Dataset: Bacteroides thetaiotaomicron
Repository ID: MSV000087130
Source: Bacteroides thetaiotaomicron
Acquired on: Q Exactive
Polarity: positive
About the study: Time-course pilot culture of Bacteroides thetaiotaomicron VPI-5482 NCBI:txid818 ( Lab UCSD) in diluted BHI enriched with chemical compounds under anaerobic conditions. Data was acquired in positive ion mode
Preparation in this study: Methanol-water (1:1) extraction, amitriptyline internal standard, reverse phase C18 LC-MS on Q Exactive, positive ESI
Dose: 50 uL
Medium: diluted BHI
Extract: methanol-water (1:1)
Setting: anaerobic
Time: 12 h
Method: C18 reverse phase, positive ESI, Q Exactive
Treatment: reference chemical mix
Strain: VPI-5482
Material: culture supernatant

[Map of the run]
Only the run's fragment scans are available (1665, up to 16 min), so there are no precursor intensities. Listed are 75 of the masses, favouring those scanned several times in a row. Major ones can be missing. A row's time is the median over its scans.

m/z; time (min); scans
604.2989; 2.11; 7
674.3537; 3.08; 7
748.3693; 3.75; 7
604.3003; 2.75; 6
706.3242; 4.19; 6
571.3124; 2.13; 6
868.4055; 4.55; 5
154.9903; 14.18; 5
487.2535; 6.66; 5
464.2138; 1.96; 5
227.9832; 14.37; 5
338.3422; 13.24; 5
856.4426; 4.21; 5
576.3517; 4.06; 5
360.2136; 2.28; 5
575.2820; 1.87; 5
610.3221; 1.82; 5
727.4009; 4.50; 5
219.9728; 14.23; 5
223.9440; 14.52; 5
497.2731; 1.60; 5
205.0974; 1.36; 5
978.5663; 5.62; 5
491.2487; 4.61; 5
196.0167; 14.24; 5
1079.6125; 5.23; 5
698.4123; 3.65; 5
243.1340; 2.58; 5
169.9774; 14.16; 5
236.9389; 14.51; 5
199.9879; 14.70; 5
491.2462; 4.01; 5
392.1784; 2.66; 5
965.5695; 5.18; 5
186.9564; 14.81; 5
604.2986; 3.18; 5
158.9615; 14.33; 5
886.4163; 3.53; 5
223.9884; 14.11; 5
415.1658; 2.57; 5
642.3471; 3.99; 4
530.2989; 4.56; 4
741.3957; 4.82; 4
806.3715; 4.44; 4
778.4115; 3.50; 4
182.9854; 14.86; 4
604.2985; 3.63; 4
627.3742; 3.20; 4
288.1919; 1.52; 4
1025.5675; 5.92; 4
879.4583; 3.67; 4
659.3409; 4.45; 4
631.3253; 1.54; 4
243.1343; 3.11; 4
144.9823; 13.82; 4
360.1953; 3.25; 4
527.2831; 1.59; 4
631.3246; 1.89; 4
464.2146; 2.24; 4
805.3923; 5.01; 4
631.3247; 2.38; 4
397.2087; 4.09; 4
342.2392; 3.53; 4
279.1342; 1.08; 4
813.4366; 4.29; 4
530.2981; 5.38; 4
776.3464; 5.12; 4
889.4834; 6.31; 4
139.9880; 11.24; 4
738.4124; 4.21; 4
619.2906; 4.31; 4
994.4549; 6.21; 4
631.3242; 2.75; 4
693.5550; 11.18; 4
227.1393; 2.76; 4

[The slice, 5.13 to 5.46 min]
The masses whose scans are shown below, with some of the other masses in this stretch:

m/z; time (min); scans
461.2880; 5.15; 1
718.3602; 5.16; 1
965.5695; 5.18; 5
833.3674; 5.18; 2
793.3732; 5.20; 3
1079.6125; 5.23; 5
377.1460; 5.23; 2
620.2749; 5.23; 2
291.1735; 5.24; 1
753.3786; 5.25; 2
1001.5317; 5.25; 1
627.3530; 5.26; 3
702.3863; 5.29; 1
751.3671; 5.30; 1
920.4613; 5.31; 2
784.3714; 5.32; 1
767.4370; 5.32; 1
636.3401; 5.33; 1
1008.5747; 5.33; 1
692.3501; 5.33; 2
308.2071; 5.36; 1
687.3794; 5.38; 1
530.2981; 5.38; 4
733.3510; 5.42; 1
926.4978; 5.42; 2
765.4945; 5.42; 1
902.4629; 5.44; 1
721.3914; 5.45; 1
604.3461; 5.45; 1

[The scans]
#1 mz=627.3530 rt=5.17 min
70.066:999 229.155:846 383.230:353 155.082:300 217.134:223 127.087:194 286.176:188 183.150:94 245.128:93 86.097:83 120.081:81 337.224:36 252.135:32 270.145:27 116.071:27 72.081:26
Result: Likely Isoleucine, L-prolyl-phenylalanyl-prolylglycyl-prolyl-, CCC(C)C(NC(=O)C1CCCN1C(=O)CNC(=O)C1CCCN1C(=O)C(Cc1ccccc1)NC(=O)C1CCCN1)C(=O)O or a close isomer (C32H46N6O7, [M+H]+). Class: Polypeptides.

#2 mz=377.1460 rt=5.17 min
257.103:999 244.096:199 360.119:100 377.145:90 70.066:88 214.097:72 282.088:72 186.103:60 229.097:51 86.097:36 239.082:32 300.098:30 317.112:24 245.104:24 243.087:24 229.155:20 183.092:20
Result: Likely Riboflavin, Cc1cc2nc3c(=O)[nH]c(=O)nc-3n(CC(O)C(O)C(O)CO)c2cc1C (C17H20N4O6, [M+H]+). Class: Pteridines and derivatives.
Candidates for C17H20N4O6 [M+H]+, with the chance of each: 0.81 Riboflavin, Cc1cc2nc3c(=O)[nH]c(=O)nc-3n(CC(O)C(O)C(O)CO)c2cc1C | 0.19 something else

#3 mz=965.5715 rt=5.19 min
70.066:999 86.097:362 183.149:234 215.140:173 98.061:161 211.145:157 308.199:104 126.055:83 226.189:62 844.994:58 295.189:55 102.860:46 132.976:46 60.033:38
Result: Best ion formula, uncertain: C45H77N10O13+.
Candidates for C45H76N10O13 [M+H]+, with the chance of each: 0.12 CCC(C)C(N)C(=O)N1CCCC1C(=O)N1CCCC1C(=O)NC(CC(C)C)C(=O)NC(C(=O)NC(CCC(N)=O)C(=O)NC(C(=O)N1CCCC1C(=O)NC(C(=O)O)C(C)C)C(C)O)C(C)O | 0.88 something else

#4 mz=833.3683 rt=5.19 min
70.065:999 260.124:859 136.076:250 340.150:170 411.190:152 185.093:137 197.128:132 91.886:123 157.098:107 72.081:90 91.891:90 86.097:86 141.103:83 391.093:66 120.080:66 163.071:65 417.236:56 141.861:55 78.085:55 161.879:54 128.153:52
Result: Ion formula C37H53N8O14+; adduct and structure open. Class: Polypeptides. A better scan would help confirm this.

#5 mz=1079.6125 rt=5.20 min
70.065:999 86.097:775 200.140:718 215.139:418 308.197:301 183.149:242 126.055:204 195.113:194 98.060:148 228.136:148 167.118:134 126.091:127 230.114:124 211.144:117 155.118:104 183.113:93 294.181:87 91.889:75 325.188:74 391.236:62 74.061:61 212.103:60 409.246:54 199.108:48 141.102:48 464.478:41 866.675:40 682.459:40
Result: Peaks explained: 215.139 C10H19N2O3+, 200.140 C9H18N3O2+, 86.097 C5H12N+, 70.065 C4H8N+. Tentatively CCC(C)C(NC(=O)C(N)CC(N)=O)C(=O)N1CCCC1C(=O)N1CCCC1C(=O)NC(CC(C)C)C(=O)NC(C(=O)NC(CCC(N)=O)C(=O)NC(C(=O)N1CCCC1C(=O)NC(C(=O)O)C(C)C)C(C)O)C(C)O or a related isomer (C49H82N12O15, [M+H]+).
Candidates for C49H82N12O15 [M+H]+, with the chance of each: 0.25 CCC(C)C(NC(=O)C(N)CC(N)=O)C(=O)N1CCCC1C(=O)N1CCCC1C(=O)NC(CC(C)C)C(=O)NC(C(=O)NC(CCC(N)=O)C(=O)NC(C(=O)N1CCCC1C(=O)NC(C(=O)O)C(C)C)C(C)O)C(C)O | 0.75 something else

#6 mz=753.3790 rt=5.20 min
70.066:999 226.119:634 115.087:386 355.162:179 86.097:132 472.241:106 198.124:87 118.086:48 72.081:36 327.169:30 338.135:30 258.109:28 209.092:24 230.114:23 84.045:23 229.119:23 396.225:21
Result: Assigned product ions: 226.119 C10H16N3O3+, 115.087 C5H11N2O+, 86.097 C5H12N+, 70.066 C4H8N+. C33H53N8O12+; most likely C33H52N8O12 as [M+H]+. No structure assigned. Class: Polypeptides.
Candidates for C33H52N8O12 [M+H]+, with the chance of each: 0.06 CC(C)CC(NC(=O)CNC(=O)C1CCC(=O)N1)C(=O)N1CCCC1C(=O)NC(CCC(N)=O)C(=O)NC(CCC(=O)O)C(=O)NC(C(=O)O)C(C)C (in silico) | 0.04 CCC(C)C(NC(=O)CNC(=O)C1CCC(=O)N1)C(=O)N1CCCC1C(=O)NC(CCC(N)=O)C(=O)NC(CCC(=O)O)C(=O)NC(C(=O)O)C(C)C (in silico) | 0.90 something else

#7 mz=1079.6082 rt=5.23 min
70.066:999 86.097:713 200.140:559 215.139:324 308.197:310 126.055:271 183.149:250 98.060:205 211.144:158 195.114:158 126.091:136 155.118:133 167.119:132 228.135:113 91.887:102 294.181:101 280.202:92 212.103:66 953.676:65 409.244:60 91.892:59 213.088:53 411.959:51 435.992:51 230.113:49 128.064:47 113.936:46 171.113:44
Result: Assigned ions: 308.197 C16H26N3O3+, 215.139 C10H19N2O3+, 200.140 C9H18N3O2+, 126.055 C6H8NO2+, 86.097 C5H12N+, 70.066 C4H8N+. Tentatively CCC(C)C(NC(=O)C(N)CC(N)=O)C(=O)N1CCCC1C(=O)N1CCCC1C(=O)NC(CC(C)C)C(=O)NC(C(=O)NC(CCC(N)=O)C(=O)NC(C(=O)N1CCCC1C(=O)NC(C(=O)O)C(C)C)C(C)O)C(C)O or a related isomer (C49H82N12O15, [M+H]+).
Candidates for C49H82N12O15 [M+H]+, with the chance of each: 0.25 CCC(C)C(NC(=O)C(N)CC(N)=O)C(=O)N1CCCC1C(=O)N1CCCC1C(=O)NC(CC(C)C)C(=O)NC(C(=O)NC(CCC(N)=O)C(=O)NC(C(=O)N1CCCC1C(=O)NC(C(=O)O)C(C)C)C(C)O)C(C)O | 0.75 something else

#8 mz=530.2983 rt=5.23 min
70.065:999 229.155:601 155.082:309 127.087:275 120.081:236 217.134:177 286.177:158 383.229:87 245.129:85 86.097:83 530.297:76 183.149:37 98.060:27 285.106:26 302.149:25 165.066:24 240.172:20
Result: Tentatively CCC(C)C(NC(=O)C1CCCN1C(=O)CNC(=O)C1CCCN1C(=O)C(N)Cc1ccccc1)C(=O)O or a related isomer (C27H39N5O6, [M+H]+). Class: Polypeptides.
Candidates for C27H39N5O6 [M+H]+, with the chance of each: 0.40 CCC(C)C(NC(=O)C1CCCN1C(=O)CNC(=O)C1CCCN1C(=O)C(N)Cc1ccccc1)C(=O)O | 0.04 CC(C)CC(NC(=O)C1CCCN1C(=O)CNC(=O)C1CCCN1C(=O)C(N)Cc1ccccc1)C(=O)O (in silico) | 0.56 something else

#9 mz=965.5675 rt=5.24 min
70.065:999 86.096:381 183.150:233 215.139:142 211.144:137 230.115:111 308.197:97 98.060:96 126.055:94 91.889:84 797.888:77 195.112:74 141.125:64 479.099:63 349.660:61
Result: Fragment formulas: 183.150 C10H19N2O+, 86.096 C5H12N+, 70.065 C4H8N+. Best ion formula, uncertain: C45H77N10O13+.
Candidates for C45H76N10O13 [M+H]+, with the chance of each: 0.12 CCC(C)C(N)C(=O)N1CCCC1C(=O)N1CCCC1C(=O)NC(CC(C)C)C(=O)NC(C(=O)NC(CCC(N)=O)C(=O)NC(C(=O)N1CCCC1C(=O)NC(C(=O)O)C(C)C)C(C)O)C(C)O | 0.88 something else

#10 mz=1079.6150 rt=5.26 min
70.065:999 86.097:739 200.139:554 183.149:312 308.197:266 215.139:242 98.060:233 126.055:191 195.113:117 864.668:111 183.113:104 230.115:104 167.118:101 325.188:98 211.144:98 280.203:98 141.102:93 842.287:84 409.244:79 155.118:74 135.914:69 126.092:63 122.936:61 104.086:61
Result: Fragments: 308.197 C16H26N3O3+, 215.139 C10H19N2O3+, 200.139 C9H18N3O2+, 183.149 C10H19N2O+, 86.097 C5H12N+, 70.065 C4H8N+. Tentatively CCC(C)C(NC(=O)C(N)CC(N)=O)C(=O)N1CCCC1C(=O)N1CCCC1C(=O)NC(CC(C)C)C(=O)NC(C(=O)NC(CCC(N)=O)C(=O)NC(C(=O)N1CCCC1C(=O)NC(C(=O)O)C(C)C)C(C)O)C(C)O or a related isomer (C49H82N12O15, [M+H]+).
Candidates for C49H82N12O15 [M+H]+, with the chance of each: 0.25 CCC(C)C(NC(=O)C(N)CC(N)=O)C(=O)N1CCCC1C(=O)N1CCCC1C(=O)NC(CC(C)C)C(=O)NC(C(=O)NC(CCC(N)=O)C(=O)NC(C(=O)N1CCCC1C(=O)NC(C(=O)O)C(C)C)C(C)O)C(C)O | 0.75 something else

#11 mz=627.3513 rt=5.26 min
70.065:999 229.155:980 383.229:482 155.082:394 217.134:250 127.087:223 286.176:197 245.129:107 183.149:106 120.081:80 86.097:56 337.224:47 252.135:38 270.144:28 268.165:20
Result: Fragment formulas: 383.229 C18H31N4O5+, 229.155 C11H21N2O3+, 155.082 C7H11N2O2+, 70.065 C4H8N+. Likely Isoleucine, L-prolyl-phenylalanyl-prolylglycyl-prolyl-, CCC(C)C(NC(=O)C1CCCN1C(=O)CNC(=O)C1CCCN1C(=O)C(Cc1ccccc1)NC(=O)C1CCCN1)C(=O)O or a close isomer (C32H46N6O7, [M+H]+). Class: Polypeptides.

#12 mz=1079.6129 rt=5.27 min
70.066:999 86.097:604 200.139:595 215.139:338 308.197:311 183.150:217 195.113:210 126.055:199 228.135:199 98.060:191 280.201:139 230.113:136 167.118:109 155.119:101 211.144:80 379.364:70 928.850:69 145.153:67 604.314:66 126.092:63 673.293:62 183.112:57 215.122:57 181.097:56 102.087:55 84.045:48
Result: Fragment formulas: 308.197 C16H26N3O3+, 215.139 C10H19N2O3+, 200.139 C9H18N3O2+, 183.150 C10H19N2O+, 86.097 C5H12N+, 70.066 C4H8N+. Tentatively CCC(C)C(NC(=O)C(N)CC(N)=O)C(=O)N1CCCC1C(=O)N1CCCC1C(=O)NC(CC(C)C)C(=O)NC(C(=O)NC(CCC(N)=O)C(=O)NC(C(=O)N1CCCC1C(=O)NC(C(=O)O)C(C)C)C(C)O)C(C)O or a related isomer (C49H82N12O15, [M+H]+).
Candidates for C49H82N12O15 [M+H]+, with the chance of each: 0.25 CCC(C)C(NC(=O)C(N)CC(N)=O)C(=O)N1CCCC1C(=O)N1CCCC1C(=O)NC(CC(C)C)C(=O)NC(C(=O)NC(CCC(N)=O)C(=O)NC(C(=O)N1CCCC1C(=O)NC(C(=O)O)C(C)C)C(C)O)C(C)O | 0.75 something else

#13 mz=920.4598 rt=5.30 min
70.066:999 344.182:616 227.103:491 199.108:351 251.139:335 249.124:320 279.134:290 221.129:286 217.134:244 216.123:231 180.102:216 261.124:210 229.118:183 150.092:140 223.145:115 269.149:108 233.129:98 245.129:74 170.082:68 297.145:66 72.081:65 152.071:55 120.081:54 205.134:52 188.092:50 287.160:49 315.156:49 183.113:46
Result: By mass alone: 170.082 C8H12NO3+, 152.071 C8H10NO2+, 150.092 C9H12NO+, 72.081 C4H10N+, 70.066 C4H8N+.

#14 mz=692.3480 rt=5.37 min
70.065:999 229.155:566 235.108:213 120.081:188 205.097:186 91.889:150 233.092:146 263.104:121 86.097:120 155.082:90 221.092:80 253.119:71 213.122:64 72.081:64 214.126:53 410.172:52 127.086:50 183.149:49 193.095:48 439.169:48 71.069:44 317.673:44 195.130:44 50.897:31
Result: By mass alone: 155.082 C7H11N2O2+, 120.081 C8H10N+, 86.097 C5H12N+, 72.081 C4H10N+, 70.065 C4H8N+.

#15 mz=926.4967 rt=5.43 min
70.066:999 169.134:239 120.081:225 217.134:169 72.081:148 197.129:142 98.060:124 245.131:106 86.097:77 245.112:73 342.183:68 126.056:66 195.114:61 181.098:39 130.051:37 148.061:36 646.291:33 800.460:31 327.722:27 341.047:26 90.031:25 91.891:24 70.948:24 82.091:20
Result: Assigned product ions: 169.134 C9H17N2O+, 120.081 C8H10N+, 70.066 C4H8N+. Tentatively CCC(C)C(NC(=O)C(Cc1ccccc1)NC(=O)C1CCCN1C(=O)C1CCCN1C(=O)C(N)C(C)C)C(=O)NC(CCC(N)=O)C(=O)N1CCCC1C(=O)NC(CCC(=O)O)C(=O)O or a related isomer (C45H67N9O12, [M+H]+).
Candidates for C45H67N9O12 [M+H]+, with the chance of each: 0.15 CCC(C)C(NC(=O)C(Cc1ccccc1)NC(=O)C1CCCN1C(=O)C1CCCN1C(=O)C(N)C(C)C)C(=O)NC(CCC(N)=O)C(=O)N1CCCC1C(=O)NC(CCC(=O)O)C(=O)O | 0.04 CC(C)CC(NC(=O)C(Cc1ccccc1)NC(=O)C1CCCN1C(=O)C1CCCN1C(=O)C(N)C(C)C)C(=O)NC(CCC(N)=O)C(=O)N1CCCC1C(=O)NC(CCC(=O)O)C(=O)O (in silico) | 0.81 something else

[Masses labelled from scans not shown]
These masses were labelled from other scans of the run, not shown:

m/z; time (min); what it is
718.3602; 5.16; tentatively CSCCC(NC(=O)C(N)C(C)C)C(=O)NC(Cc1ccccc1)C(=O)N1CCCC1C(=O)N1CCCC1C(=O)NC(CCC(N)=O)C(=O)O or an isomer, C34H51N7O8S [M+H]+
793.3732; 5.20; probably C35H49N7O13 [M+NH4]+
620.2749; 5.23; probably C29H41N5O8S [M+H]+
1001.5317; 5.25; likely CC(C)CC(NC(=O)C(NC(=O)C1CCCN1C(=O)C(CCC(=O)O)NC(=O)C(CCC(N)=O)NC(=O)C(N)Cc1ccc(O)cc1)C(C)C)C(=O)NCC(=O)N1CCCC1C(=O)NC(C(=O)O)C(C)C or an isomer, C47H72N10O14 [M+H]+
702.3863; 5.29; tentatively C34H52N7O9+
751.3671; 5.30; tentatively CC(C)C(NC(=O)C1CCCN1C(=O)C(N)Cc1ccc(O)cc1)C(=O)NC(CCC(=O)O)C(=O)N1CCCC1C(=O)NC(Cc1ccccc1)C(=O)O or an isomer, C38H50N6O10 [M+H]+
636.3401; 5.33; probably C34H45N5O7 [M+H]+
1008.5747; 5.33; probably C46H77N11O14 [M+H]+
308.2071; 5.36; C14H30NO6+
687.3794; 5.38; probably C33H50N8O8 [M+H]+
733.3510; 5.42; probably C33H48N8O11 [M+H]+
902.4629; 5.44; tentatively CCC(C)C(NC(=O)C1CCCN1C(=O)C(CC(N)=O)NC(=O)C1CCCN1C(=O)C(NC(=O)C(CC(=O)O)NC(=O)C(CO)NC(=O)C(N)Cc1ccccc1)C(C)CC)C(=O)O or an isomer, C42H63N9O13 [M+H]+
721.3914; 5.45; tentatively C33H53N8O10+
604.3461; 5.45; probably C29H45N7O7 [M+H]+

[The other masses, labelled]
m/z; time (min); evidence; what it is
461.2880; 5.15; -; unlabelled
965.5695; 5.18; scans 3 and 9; tentatively C45H77N10O13+
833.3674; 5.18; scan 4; probably C37H53N8O14+
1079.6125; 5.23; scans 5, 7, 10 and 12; tentatively CCC(C)C(NC(=O)C(N)CC(N)=O)C(=O)N1CCCC1C(=O)N1CCCC1C(=O)NC(CC(C)C)C(=O)NC(C(=O)NC(CCC(N)=O)C(=O)NC(C(=O)N1CCCC1C(=O)NC(C(=O)O)C(C)C)C(C)O)C(C)O or an isomer, C49H82N12O15 [M+H]+
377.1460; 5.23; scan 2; likely Riboflavin, C17H20N4O6 [M+H]+
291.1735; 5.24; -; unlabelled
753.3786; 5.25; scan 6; probably C33H52N8O12 [M+H]+
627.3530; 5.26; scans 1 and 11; likely Isoleucine, L-prolyl-phenylalanyl-prolylglycyl-prolyl- or an isomer, C32H46N6O7 [M+H]+
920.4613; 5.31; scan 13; unlabelled
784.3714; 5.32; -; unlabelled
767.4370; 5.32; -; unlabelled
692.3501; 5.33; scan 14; unlabelled
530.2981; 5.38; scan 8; tentatively CCC(C)C(NC(=O)C1CCCN1C(=O)CNC(=O)C1CCCN1C(=O)C(N)Cc1ccccc1)C(=O)O or an isomer, C27H39N5O6 [M+H]+
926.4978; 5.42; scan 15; tentatively CCC(C)C(NC(=O)C(Cc1ccccc1)NC(=O)C1CCCN1C(=O)C1CCCN1C(=O)C(N)C(C)C)C(=O)NC(CCC(N)=O)C(=O)N1CCCC1C(=O)NC(CCC(=O)O)C(=O)O or an isomer, C45H67N9O12 [M+H]+
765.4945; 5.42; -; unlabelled